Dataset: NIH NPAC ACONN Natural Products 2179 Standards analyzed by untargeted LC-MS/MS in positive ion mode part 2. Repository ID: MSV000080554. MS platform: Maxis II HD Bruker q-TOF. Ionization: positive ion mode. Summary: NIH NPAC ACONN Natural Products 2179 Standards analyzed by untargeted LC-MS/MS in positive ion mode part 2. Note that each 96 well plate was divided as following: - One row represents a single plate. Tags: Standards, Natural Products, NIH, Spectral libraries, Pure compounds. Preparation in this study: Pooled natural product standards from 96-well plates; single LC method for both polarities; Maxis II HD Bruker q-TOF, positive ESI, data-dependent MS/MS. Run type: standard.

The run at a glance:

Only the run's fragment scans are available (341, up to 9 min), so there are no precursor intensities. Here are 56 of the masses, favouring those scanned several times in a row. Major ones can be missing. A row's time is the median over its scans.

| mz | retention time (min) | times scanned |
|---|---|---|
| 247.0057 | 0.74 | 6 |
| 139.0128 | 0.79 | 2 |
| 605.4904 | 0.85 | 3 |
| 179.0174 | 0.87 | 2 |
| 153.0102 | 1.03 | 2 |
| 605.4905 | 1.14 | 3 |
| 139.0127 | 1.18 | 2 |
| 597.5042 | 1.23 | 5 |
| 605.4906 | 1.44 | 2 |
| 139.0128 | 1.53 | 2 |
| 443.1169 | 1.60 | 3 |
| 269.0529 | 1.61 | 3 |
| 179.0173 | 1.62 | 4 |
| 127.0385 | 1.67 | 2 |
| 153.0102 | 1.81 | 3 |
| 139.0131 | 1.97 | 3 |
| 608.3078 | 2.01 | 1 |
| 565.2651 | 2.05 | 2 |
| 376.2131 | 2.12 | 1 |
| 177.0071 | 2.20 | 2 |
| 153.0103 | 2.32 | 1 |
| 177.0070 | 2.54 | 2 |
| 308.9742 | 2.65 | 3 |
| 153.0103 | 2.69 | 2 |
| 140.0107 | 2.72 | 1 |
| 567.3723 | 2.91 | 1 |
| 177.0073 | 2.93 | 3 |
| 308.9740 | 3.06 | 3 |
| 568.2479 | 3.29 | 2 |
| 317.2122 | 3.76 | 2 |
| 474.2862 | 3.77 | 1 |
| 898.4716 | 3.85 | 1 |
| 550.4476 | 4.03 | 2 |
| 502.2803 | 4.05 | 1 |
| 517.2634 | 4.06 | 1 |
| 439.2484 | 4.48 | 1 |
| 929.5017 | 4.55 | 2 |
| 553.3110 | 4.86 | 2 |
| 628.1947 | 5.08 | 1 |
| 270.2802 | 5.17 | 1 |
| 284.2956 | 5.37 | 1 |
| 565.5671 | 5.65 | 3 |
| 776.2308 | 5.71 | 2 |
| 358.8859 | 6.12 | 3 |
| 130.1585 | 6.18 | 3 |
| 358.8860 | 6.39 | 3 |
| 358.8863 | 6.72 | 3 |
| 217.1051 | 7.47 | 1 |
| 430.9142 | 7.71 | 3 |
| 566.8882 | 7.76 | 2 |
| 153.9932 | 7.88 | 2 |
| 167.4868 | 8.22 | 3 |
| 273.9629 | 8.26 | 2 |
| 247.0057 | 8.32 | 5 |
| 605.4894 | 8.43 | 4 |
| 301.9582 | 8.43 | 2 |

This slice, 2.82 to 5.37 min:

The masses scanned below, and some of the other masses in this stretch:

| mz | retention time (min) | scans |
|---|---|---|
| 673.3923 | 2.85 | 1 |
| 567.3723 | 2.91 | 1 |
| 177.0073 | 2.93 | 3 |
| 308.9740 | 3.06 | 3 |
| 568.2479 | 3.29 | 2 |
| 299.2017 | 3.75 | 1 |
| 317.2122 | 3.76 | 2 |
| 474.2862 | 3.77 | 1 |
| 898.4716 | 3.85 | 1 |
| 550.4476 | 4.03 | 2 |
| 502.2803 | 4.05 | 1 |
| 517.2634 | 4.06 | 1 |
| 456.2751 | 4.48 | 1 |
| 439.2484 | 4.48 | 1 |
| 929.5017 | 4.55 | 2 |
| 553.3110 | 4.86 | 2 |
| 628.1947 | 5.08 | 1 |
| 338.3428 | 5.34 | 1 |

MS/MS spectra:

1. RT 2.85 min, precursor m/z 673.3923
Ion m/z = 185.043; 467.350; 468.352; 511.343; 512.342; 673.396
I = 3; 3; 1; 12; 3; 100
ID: Ion C36H58NaO10+, likely [M+Na]+ of C36H58O10; structure open. Confidence 0.98. Likely class: Prenol lipids.
Chance of each structure for C36H58O10 [M+Na]+: Pedunculoside, CC1CCC2(C(=O)OC3OC(CO)C(O)C(O)C3O)CCC3(C)C(=CCC4C5(C)CCC(O)C(C)(CO)C5CCC43C)C2C1(C)O, p=0.07; CC1C(CO)CCC2(C(=O)OC3OC(CO)C(O)C(O)C3O)CCC3(C)C(=CCC4C5(C)CC(O)C(O)C(C)(C)C5CCC43C)C12, p=0.04; Rosamultin, CC1CCC2(C(=O)OC3OC(CO)C(O)C(O)C3O)CCC3(C)C(=CCC4C5(C)CC(O)C(O)C(C)(C)C5CCC43C)C2C1(C)O, p=0.03; none of these, p=0.86

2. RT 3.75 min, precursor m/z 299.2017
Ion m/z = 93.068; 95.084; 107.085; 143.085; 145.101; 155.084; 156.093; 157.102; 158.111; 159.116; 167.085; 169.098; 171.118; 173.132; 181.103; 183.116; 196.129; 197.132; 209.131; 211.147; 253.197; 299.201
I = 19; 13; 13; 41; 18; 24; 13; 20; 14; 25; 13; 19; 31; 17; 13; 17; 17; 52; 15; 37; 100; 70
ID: Ion formula C20H27O2+; adduct and structure open. Confidence 0.99. Likely class: Prenol lipids.
Chance of each structure for C20H28O3 [M+H-H2O]+: CC(C)c1ccc2c(c1)C(O)CC1C(C)(C(=O)O)CCCC21C, p=0.09; CC(C)(O)c1ccc2c(c1)CCC1C(C)(C(=O)O)CCCC21C, p=0.08; Isogeopyxin B, C=CC1(C)C=C2C=CC3C(C)(C(=O)O)CCCC3(C)C2(O)CC1, p=0.04; none of these, p=0.79

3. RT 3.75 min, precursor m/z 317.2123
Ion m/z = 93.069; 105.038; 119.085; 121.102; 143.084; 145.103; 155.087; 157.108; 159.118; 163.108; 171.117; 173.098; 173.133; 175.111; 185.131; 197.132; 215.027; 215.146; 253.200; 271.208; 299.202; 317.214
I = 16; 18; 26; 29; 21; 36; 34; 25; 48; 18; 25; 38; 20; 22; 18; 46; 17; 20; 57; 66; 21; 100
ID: Ion formula C20H29O3+; adduct and structure open. Confidence 0.98.

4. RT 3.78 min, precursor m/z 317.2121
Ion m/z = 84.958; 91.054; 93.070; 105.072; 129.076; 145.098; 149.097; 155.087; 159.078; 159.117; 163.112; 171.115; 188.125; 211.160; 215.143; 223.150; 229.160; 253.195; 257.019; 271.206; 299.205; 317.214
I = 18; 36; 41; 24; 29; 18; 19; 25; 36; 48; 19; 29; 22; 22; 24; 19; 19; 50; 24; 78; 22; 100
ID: Ion formula C20H29O3+; adduct and structure open. Confidence 0.99.

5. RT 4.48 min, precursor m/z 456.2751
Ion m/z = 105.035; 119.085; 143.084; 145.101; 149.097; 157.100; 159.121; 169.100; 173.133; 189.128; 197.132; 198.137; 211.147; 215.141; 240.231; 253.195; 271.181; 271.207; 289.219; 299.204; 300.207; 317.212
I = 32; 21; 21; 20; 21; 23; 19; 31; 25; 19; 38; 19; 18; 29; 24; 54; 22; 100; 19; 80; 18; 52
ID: Ion formula C27H38NO5+; adduct and structure open. Confidence 0.98.

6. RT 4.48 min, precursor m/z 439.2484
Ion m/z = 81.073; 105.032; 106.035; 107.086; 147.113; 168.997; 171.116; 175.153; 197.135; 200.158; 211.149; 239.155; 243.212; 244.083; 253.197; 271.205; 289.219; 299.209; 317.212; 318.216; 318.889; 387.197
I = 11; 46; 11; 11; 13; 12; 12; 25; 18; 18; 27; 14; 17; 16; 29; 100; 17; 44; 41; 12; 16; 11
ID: Ion formula C27H35O5+; adduct and structure open. Confidence 0.92.
Chance of each structure: C=C1C(O)C(OC(=O)c2ccccc2)C2C(C)(C(=O)O)CCCC2(C)C1CCC(C)=CCO as [M+H-H2O]+, p=0.23; 4-epi-scopadulcic acid B, CC12CCC3(C1)C(CC2=O)CC(OC(=O)c1ccccc1)C1C(C)(C(=O)O)CCCC13C as [M+H]+, p=0.14; none of these, p=0.63

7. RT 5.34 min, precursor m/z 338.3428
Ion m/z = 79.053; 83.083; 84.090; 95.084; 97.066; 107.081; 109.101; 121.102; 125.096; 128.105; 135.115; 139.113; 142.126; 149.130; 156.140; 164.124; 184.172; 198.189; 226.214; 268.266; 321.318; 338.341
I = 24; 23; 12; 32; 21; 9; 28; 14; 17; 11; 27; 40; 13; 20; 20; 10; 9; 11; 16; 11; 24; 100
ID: Ion formula C22H44NO+; adduct and structure open. Confidence 0.93.

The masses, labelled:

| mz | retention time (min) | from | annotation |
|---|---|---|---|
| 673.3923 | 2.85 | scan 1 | probably C36H58O10 [M+Na]+ |
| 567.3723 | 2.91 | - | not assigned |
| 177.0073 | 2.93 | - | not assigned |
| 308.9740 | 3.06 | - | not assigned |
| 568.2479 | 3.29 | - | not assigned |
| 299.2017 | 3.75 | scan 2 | C20H27O2+ |
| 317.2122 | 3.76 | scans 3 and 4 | C20H29O3+ |
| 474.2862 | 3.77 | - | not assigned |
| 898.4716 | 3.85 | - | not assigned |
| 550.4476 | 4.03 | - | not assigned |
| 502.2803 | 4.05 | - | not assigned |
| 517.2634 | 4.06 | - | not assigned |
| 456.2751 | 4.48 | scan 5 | C27H38NO5+ |
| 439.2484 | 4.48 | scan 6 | C27H35O5+ |
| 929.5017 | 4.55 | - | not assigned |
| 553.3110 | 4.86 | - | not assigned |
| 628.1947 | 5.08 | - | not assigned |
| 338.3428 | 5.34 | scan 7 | C22H44NO+ |